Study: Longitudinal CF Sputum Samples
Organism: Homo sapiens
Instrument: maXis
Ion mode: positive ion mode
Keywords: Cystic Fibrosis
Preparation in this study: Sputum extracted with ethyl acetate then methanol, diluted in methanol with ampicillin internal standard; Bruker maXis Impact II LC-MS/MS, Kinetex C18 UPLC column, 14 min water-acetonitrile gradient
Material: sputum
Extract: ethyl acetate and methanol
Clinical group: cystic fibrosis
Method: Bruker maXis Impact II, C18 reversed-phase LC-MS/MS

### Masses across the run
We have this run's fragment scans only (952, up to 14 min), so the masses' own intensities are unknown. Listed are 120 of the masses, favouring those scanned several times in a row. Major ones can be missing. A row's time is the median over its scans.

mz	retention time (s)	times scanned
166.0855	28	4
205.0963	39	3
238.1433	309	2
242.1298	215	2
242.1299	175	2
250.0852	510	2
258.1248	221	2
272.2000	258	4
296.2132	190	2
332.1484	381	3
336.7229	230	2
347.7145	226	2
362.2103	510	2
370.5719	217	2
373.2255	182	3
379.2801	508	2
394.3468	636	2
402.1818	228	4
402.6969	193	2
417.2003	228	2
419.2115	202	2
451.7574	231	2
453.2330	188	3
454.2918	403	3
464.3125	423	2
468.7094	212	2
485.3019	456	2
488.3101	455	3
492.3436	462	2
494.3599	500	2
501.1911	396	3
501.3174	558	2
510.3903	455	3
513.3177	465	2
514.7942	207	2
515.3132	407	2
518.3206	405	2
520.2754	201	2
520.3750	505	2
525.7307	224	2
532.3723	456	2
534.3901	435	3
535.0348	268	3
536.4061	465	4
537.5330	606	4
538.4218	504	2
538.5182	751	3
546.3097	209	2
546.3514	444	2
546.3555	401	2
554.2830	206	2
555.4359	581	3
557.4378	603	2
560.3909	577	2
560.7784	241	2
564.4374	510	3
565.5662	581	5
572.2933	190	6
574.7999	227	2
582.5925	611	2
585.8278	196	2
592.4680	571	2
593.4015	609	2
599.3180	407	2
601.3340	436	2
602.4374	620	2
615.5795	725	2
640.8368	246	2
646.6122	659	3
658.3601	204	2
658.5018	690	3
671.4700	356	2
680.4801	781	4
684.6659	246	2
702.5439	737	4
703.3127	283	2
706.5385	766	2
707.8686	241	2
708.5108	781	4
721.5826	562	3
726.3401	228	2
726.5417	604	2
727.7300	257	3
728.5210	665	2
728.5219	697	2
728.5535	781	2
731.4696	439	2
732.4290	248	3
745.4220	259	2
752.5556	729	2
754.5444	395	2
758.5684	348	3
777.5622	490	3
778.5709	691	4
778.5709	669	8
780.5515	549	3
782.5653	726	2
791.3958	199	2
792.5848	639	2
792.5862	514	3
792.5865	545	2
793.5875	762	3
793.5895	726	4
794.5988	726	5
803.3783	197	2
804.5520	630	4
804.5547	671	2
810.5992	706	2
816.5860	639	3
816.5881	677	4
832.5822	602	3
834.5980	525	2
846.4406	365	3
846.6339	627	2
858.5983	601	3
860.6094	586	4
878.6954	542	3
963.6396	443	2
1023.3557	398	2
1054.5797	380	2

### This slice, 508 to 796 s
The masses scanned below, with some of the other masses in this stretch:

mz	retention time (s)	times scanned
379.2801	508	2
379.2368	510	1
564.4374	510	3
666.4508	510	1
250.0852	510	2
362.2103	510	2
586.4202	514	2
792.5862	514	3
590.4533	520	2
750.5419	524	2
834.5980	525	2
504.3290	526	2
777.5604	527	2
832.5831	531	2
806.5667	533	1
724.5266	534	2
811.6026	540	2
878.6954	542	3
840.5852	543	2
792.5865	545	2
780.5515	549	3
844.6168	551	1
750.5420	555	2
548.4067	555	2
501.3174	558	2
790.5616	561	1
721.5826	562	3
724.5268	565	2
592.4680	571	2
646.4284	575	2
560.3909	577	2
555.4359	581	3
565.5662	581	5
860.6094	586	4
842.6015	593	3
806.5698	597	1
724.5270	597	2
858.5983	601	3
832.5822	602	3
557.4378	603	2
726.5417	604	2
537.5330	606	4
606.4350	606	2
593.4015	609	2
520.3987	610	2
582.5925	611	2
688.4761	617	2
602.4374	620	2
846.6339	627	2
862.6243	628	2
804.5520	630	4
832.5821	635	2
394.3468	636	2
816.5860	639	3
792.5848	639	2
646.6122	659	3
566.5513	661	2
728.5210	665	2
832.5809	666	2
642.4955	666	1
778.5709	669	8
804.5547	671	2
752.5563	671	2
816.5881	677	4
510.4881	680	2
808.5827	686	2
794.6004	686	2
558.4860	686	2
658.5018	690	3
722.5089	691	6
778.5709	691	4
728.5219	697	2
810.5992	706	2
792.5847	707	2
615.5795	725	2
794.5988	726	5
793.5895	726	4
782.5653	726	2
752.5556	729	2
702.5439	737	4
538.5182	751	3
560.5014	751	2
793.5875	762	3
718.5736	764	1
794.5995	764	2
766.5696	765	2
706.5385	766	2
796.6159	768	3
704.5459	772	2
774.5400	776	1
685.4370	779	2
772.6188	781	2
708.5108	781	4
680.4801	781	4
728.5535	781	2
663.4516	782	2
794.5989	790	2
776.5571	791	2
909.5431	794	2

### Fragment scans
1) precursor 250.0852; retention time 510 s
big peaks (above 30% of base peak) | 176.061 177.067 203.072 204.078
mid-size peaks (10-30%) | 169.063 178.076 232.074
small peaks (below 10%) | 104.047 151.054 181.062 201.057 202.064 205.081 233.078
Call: Likely 2-Cyano-3,3-diphenylacrylic acid, N#CC(C(=O)O)=C(c1ccccc1)c1ccccc1 (C16H11NO2, [M+H]+).
Peak assignments: 232.074: C16H10NO+ loss of H2O | 203.072: C15H9N+• | 202.064: C15H8N+ loss of CH4O2 | 178.076: C14H10+• | 176.061: C14H8+• | 169.063: C12H9O+ loss of C4H3NO | 151.054: C12H7+ loss of C4H5NO2
Ranked candidates for C16H11NO2 [M+H]+: 2-Cyano-3,3-diphenylacrylic acid, N#CC(C(=O)O)=C(c1ccccc1)c1ccccc1: 90% | something else: 10%

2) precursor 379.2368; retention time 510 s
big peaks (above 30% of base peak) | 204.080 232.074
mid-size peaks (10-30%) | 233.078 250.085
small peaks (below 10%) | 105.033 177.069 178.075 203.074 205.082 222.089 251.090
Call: Best structure, with high confidence: Octocrylene, CCCCC(CC)COC(=O)C(C#N)=C(c1ccccc1)c1ccccc1 (C24H27NO2, [M+NH4]+). Some main peaks are unassigned, so the spectrum may be mixed.

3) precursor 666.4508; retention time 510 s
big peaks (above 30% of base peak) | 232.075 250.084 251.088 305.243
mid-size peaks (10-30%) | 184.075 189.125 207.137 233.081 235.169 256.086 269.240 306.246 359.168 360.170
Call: Unknown.

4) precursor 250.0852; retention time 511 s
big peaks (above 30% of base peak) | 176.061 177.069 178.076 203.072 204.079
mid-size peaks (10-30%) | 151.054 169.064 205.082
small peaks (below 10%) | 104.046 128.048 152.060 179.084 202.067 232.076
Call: Formula C16H11NO2, ion [M+H]+. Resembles 2-Cyano-3,3-diphenylacrylic acid (N#CC(C(=O)O)=C(c1ccccc1)c1ccccc1) but not peak for peak; possibly an isomer.
Peak assignments: 204.079: C15H10N+ loss of CH2O2 | 203.072: C15H9N+• | 178.076: C14H10+• | 177.069: C14H9+ loss of C2H3NO2 | 176.061: C14H8+•

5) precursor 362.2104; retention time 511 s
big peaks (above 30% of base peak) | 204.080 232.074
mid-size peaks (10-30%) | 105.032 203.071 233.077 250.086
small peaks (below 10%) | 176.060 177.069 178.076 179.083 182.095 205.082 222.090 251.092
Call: Elutes with scan 2, and together they fit one molecule, C24H27NO2, as [M+NH4]+ there and [M+H]+ here. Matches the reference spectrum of Octocrylene. Formula C24H27NO2, ion [M+H]+, structure CCCCC(CC)COC(=O)C(C#N)=C(c1ccccc1)c1ccccc1.
Peak assignments: 232.074: C16H10NO+ (piece *C(=O)C(C#N)=C(c1ccccc1)c1ccccc1) | 204.080: C15H10N+ (piece *C(C#N)=C(c1ccccc1)c1ccccc1) | 203.071: C15H9N+• | 182.095: C13H12N+ | 177.069: C14H9+ | 105.032: C7H5O+

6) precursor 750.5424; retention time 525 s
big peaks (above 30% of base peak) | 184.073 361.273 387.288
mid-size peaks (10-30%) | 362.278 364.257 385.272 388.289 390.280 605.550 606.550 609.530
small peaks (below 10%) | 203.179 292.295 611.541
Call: The ion is C43H77NO7P+. Class: Glycerophospholipids.
Peak assignments: 605.550: C42H71NO+• | 385.272: C25H37O3+ | 364.257: C18H39NO4P+ | 361.273: C23H37O3+

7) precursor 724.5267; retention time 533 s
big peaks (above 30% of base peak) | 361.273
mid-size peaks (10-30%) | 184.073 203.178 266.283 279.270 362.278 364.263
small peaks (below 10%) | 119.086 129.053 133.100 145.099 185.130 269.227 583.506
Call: The ion is C41H75NO7P+.
Peak assignments: 583.506: C39H67O3+ | 203.178: C15H23+ | 145.099: C11H13+ | 133.100: C10H13+ | 129.053: C6H9O3+ | 119.086: C9H11+

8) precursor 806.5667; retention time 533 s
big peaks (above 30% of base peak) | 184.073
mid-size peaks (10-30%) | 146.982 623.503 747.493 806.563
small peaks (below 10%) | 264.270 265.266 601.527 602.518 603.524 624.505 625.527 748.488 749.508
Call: Ion C46H81NO8P+, likely [M+H]+ of C46H80NO8P; structure open.
Peak assignments: 749.508: C43H74O8P+ loss of C3H7N | 748.488: C42H71NO8P+ loss of C4H10 | 747.493: C43H72O8P+ loss of C3H9N | 623.503: C44H65NO+• | 146.982: C4H4O4P+

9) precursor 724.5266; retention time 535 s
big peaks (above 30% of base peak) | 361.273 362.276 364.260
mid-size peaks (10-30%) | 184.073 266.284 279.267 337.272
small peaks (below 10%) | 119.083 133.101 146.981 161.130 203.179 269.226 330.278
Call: The ion is C41H75NO7P+.
Peak assignments: 337.272: C21H37O3+ | 279.267: C19H35O+ | 133.101: C10H13+

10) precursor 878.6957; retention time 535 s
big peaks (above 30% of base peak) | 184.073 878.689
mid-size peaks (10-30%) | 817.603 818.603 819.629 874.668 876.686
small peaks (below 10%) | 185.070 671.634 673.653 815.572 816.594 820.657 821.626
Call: Level 3: PC O-44:5 | C52H96NO7P | [M+H]+.

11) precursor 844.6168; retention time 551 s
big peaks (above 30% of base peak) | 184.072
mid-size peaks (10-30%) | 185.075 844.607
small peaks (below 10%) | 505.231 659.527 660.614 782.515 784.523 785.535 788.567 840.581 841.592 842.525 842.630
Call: ether phosphatidylcholine; PC O-42:8; C50H86NO7P; [M+H]+. Sum composition; the individual chains are not resolved.
Peak assignments: 844.607: C50H87NO7P+ precursor | 505.231: C27H38O7P+

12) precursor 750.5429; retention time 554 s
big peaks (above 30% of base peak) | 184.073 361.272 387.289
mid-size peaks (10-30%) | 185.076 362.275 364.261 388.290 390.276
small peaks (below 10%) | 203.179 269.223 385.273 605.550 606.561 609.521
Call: The ion is C43H77NO7P+. Class: Glycerophospholipids.
Peak assignments: 609.521: C41H69O3+ | 390.276: C27H36NO+ | 387.289: C28H37N+• | 364.261: C25H34NO+ | 361.272: C23H37O3+

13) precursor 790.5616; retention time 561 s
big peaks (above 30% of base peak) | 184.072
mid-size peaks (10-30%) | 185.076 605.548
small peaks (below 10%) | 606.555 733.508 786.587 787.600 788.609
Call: Ion C42H81NO10P+, likely [M+H]+ of C42H80NO10P; structure open.
Peak assignments: 606.555: C35H77NO4P+ | 605.548: C39H73O4+

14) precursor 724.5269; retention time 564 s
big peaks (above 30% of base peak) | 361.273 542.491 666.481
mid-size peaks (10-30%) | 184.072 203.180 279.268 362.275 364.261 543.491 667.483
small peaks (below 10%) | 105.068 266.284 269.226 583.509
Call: The ion is C41H75NO7P+. Class: Glycerophospholipids.
Peak assignments: 666.481: C38H69NO6P+ loss of C3H6O | 542.491: C36H64NO2+ | 364.261: C25H34NO+ | 105.068: C8H9+

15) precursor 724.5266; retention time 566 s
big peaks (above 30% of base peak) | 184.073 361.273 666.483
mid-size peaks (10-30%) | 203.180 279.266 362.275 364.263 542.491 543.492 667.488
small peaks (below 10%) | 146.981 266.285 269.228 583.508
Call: The ion is C41H75NO7P+. Class: Glycerophospholipids.
Peak assignments: 666.483: C38H69NO6P+ loss of C3H6O | 542.491: C36H64NO2+ | 279.266: C19H35O+

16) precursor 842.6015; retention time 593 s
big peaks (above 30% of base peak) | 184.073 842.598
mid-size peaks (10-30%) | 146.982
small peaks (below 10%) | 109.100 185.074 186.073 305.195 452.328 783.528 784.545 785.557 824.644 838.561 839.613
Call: The ion is C48H86NNaO7P+. This ion alone may not settle the call.
Peak assignments: 842.598: C48H86NNaO7P+ precursor | 452.328: C33H42N+ | 186.073: C6H13NNaO4+ | 146.982: C2H5NaO4P+ | 109.100: C8H13+

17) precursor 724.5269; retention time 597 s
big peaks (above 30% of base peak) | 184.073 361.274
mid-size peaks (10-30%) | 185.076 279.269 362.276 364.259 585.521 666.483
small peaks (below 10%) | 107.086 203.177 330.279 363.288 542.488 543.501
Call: The ion is C41H75NO7P+.
Peak assignments: 666.483: C38H69NO6P+ loss of C3H6O | 585.521: C39H69O3+ | 542.488: C36H64NO2+ | 364.259: C18H39NO4P+ | 363.288: C23H39O3+ | 361.274: C26H35N+•

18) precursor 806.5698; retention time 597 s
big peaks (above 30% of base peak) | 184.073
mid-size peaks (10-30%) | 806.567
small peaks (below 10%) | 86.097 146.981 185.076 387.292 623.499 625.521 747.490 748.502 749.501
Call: Ion C46H81NO8P+, likely [M+H]+ of C46H80NO8P; structure open. Class: Glycerophospholipids.
Peak assignments: 806.567: C46H81NO8P+ precursor | 747.490: C43H72O8P+ loss of C3H9N

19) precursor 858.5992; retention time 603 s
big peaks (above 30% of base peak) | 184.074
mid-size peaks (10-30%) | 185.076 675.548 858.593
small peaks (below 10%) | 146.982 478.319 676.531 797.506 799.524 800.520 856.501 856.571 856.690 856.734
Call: Lipid PC 42:8 (C50H84NO8P, [M+H]+); chains and positions are not fixed.
Peak assignments: 858.593: C50H85NO8P+ precursor | 799.524: C47H76O8P+ loss of C3H9N | 146.982: C4H4O4P+

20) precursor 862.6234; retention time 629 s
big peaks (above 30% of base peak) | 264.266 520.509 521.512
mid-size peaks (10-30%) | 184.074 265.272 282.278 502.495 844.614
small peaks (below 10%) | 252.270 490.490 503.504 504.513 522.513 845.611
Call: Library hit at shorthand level: Hex2Cer 18:1;O2/16:0 | C46H87NO13 | [M+H]+.
Peak assignments: 502.495: C34H64NO+ | 282.278: C18H36NO+ | 264.266: C18H34N+

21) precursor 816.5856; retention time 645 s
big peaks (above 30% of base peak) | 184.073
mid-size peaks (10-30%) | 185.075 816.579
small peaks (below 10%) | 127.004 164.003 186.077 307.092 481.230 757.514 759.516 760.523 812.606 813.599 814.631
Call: The ion is C46H84NNaO7P+. This ion alone may not settle the call.

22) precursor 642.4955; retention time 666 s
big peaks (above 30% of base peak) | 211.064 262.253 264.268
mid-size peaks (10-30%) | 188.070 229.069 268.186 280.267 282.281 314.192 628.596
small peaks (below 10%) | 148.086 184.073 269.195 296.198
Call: hexosylceramide; HexCer 30:2;O2; C36H67NO8; [M+H]+. Sum composition; the individual chains are not resolved.
Peak assignments: 296.198: C20H26NO+ | 229.069: C10H13O6+ | 188.070: C11H10NO2+

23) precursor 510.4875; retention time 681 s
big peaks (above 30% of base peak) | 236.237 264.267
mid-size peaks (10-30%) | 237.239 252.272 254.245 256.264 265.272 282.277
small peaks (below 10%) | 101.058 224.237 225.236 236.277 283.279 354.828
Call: ceramide; Cer 18:1;O2/14:0; C32H63NO3; [M+H]+. Double-bond positions are not determined.
Peak assignments: 282.277: C18H36NO+ | 264.267: C18H34N+ | 254.245: C16H32NO+

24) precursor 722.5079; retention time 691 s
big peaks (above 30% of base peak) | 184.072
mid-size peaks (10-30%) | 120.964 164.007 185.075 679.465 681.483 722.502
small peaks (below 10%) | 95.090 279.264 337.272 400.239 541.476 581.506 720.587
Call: Best ion formula, uncertain: C41H73NO7P+.
Peak assignments: 722.502: C41H73NO7P+ precursor | 681.483: C39H70O7P+ loss of C2H3N | 679.465: C39H68O7P+ loss of C2H5N | 337.272: C21H37O3+

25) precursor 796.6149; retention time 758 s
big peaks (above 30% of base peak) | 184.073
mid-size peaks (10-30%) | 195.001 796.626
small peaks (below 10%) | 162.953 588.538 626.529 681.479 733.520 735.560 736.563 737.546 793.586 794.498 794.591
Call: Best ion formula, uncertain: C44H88NNaO7P+. This ion alone may not settle the call.

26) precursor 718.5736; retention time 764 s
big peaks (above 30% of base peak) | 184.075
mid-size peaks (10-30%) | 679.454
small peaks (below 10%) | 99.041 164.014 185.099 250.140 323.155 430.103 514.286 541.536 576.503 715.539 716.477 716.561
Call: Likely the lipid PC O-32:1 (C40H80NO7P, [M+H]+).

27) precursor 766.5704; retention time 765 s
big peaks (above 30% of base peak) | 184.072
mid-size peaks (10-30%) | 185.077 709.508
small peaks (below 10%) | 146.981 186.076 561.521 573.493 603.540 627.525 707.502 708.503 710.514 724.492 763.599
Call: Best ion formula, uncertain: C44H81NO7P+.
Peak assignments: 561.521: C37H69O3+

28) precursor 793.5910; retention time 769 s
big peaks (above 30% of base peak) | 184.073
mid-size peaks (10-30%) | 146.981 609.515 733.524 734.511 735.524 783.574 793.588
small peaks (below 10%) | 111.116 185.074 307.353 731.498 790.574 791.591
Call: Tentatively the lipid PC O-38:6 (C46H82NO7P, [M+H]+). The selected precursor is its M+1 isotope peak.

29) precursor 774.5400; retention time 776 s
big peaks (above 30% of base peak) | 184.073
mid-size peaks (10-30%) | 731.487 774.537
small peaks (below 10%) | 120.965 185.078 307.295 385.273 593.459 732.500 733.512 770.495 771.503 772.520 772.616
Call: Best ion formula, uncertain: C45H77NO7P+.
Peak assignments: 774.537: C45H77NO7P+ precursor | 733.512: C43H74O7P+ loss of C2H3N

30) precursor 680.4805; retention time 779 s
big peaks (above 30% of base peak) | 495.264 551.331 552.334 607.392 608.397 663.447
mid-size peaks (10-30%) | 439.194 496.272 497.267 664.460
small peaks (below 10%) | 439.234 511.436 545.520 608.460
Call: Best ion formula, uncertain: C42H67NO4P+.

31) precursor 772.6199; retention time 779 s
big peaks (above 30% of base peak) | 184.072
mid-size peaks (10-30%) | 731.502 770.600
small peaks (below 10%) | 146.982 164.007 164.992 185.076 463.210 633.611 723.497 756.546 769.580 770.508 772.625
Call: Likely the lipid PC O-36:2 (C44H86NO7P, [M+H]+).

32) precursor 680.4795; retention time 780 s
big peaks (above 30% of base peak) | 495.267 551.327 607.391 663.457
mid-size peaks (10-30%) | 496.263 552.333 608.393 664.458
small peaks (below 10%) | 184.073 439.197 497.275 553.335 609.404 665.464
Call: Best ion formula, uncertain: C42H67NO4P+. This scan alone may not settle the call.

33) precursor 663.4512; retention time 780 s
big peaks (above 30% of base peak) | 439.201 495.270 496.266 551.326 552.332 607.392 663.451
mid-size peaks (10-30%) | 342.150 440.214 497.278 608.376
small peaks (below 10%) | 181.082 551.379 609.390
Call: The ion is C42H64O4P+. This scan alone may not settle the call.

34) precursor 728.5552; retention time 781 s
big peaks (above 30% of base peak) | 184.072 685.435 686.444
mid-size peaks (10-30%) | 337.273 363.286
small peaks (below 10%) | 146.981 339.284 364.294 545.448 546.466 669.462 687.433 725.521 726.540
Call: Best ion formula, uncertain: C41H79NO7P+. Some main peaks are unassigned, so the spectrum may be mixed.

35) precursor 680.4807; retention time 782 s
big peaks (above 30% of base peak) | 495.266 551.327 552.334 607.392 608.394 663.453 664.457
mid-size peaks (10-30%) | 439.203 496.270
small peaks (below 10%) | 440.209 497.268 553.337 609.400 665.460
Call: Best ion formula, uncertain: C42H67NO4P+.

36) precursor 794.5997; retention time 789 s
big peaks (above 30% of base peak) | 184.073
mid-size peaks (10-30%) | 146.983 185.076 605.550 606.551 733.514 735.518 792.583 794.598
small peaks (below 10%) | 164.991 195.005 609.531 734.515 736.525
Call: Likely the lipid PC O-38:5 (C46H84NO7P, [M+H]+). This scan alone may not settle the call.
Peak assignments: 794.598: C46H85NO7P+ precursor | 609.531: C38H74O3P+ | 605.550: C42H71NO+• | 195.005: C5H8O6P+ | 146.983: C4H4O4P+

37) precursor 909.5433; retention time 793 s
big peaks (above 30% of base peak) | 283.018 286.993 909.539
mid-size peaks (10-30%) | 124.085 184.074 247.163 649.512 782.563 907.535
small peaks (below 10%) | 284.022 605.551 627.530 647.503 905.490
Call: Likely the lipid PI 38:4 (C47H83O13P, [M+Na]+).
Peak assignments: 647.503: C36H71O9+

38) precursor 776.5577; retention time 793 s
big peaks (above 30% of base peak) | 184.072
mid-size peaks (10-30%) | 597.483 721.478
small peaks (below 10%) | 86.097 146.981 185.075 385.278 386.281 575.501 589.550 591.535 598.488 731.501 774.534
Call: Best ion formula, uncertain: C45H79NO7P+.
Peak assignments: 386.281: C28H36N+

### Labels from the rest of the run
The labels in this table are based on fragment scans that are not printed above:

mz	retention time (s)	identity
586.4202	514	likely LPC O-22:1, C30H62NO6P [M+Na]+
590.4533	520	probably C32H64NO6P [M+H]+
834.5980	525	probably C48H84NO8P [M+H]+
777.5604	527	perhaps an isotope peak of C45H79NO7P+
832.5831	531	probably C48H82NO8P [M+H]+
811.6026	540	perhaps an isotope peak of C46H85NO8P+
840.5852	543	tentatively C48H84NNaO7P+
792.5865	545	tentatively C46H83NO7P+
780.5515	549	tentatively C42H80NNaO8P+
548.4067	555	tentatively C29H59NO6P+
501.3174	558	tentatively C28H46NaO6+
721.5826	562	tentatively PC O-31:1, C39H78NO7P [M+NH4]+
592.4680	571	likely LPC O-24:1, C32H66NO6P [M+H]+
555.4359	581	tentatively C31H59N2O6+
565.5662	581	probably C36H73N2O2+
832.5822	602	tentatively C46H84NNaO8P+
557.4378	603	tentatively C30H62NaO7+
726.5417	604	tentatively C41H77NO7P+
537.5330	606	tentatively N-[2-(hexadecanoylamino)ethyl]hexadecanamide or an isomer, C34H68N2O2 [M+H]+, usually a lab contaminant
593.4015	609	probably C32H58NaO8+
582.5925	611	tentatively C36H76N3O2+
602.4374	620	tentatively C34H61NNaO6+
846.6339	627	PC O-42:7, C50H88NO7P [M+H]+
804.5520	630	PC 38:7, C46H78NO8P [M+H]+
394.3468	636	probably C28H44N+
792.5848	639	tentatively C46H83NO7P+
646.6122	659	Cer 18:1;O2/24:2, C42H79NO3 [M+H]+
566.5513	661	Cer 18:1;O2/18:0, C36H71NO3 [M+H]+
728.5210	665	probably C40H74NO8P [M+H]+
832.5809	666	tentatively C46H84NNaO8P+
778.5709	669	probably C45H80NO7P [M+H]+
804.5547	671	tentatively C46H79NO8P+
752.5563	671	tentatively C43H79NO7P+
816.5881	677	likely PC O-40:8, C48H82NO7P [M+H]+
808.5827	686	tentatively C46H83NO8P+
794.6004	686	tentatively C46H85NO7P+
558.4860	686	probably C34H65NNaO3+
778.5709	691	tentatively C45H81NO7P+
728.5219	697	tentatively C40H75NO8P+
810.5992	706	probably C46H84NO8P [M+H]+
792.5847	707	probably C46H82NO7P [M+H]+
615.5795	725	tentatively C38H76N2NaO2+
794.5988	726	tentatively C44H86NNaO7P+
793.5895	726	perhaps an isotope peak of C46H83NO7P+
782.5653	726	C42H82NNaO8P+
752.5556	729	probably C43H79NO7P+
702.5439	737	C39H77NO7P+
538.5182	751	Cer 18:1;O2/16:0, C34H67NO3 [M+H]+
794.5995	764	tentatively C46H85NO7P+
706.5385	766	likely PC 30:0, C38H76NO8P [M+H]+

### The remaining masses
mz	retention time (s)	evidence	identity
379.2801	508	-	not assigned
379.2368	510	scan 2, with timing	probably [M+NH4]+ of the molecule that gives 362.2103 (putatively Octocrylene), usually a lab contaminant
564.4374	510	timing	probably [M+H]+ of the molecule that gives 586.4202 (likely LPC O-22:1)
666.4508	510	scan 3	not assigned
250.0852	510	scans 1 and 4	likely 2-Cyano-3,3-diphenylacrylic acid, C16H11NO2 [M+H]+
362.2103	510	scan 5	putatively Octocrylene, C24H27NO2 [M+H]+, usually a lab contaminant
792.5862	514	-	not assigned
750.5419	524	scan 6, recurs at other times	C43H77NO7P+ (perhaps background, or a peak's tail)
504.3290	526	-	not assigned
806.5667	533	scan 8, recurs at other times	probably C46H80NO8P [M+H]+ (perhaps background, or a peak's tail)
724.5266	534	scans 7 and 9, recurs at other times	C41H75NO7P+ (perhaps background, or a peak's tail)
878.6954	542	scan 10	PC O-44:5, C52H96NO7P [M+H]+
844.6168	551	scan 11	PC O-42:8, C50H86NO7P [M+H]+
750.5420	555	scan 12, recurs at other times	C43H77NO7P+ (perhaps background, or a peak's tail)
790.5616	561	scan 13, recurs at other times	probably C42H80NO10P [M+H]+ (perhaps background, or a peak's tail)
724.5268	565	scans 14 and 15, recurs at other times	C41H75NO7P+ (perhaps background, or a peak's tail)
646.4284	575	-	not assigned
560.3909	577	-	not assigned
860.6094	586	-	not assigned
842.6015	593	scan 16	probably C48H86NNaO7P+
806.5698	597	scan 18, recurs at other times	probably C46H80NO8P [M+H]+ (perhaps background, or a peak's tail)
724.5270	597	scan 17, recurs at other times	C41H75NO7P+ (perhaps background, or a peak's tail)
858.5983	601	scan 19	PC 42:8, C50H84NO8P [M+H]+
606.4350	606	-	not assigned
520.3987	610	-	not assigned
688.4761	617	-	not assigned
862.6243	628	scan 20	putatively Hex2Cer 18:1;O2/16:0, C46H87NO13 [M+H]+
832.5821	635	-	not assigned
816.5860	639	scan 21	probably C46H84NNaO7P+
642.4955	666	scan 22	HexCer 30:2;O2, C36H67NO8 [M+H]+
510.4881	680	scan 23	Cer 18:1;O2/14:0, C32H63NO3 [M+H]+
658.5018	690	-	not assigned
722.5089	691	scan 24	tentatively C41H73NO7P+
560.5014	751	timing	probably [M+Na]+ of the molecule that gives 538.5182 (Cer 18:1;O2/16:0)
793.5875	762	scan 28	perhaps an isotope peak of C46H83NO7P+
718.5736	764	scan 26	likely PC O-32:1, C40H80NO7P [M+H]+
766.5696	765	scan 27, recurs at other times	tentatively C44H81NO7P+ (perhaps background, or a peak's tail)
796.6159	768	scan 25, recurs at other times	tentatively C44H88NNaO7P+ (perhaps background, or a peak's tail)
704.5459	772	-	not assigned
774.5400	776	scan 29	tentatively C45H77NO7P+
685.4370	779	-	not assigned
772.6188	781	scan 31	likely PC O-36:2, C44H86NO7P [M+H]+
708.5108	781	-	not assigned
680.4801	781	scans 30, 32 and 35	tentatively C42H67NO4P+
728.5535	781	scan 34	tentatively C41H79NO7P+ (the spectrum may be mixed)
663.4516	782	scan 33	probably C42H64O4P+
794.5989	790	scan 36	likely PC O-38:5, C46H84NO7P [M+H]+
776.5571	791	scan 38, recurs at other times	tentatively C45H79NO7P+ (perhaps background, or a peak's tail)
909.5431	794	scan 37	likely PI 38:4, C47H83O13P [M+Na]+

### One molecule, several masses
- At 510 s, 2 masses probably come from one molecule, putatively Octocrylene (C24H27NO2), usually a lab contaminant: 362.2103 [M+H]+ and 379.2368 [M+NH4]+.
- At 514 s, 2 masses probably come from one molecule, likely LPC O-22:1 (C30H62NO6P): 586.4202 [M+Na]+ and 564.4374 [M+H]+.
- At 751 s, 2 masses probably come from one molecule, Cer 18:1;O2/16:0 (C34H67NO3): 538.5182 [M+H]+ and 560.5014 [M+Na]+.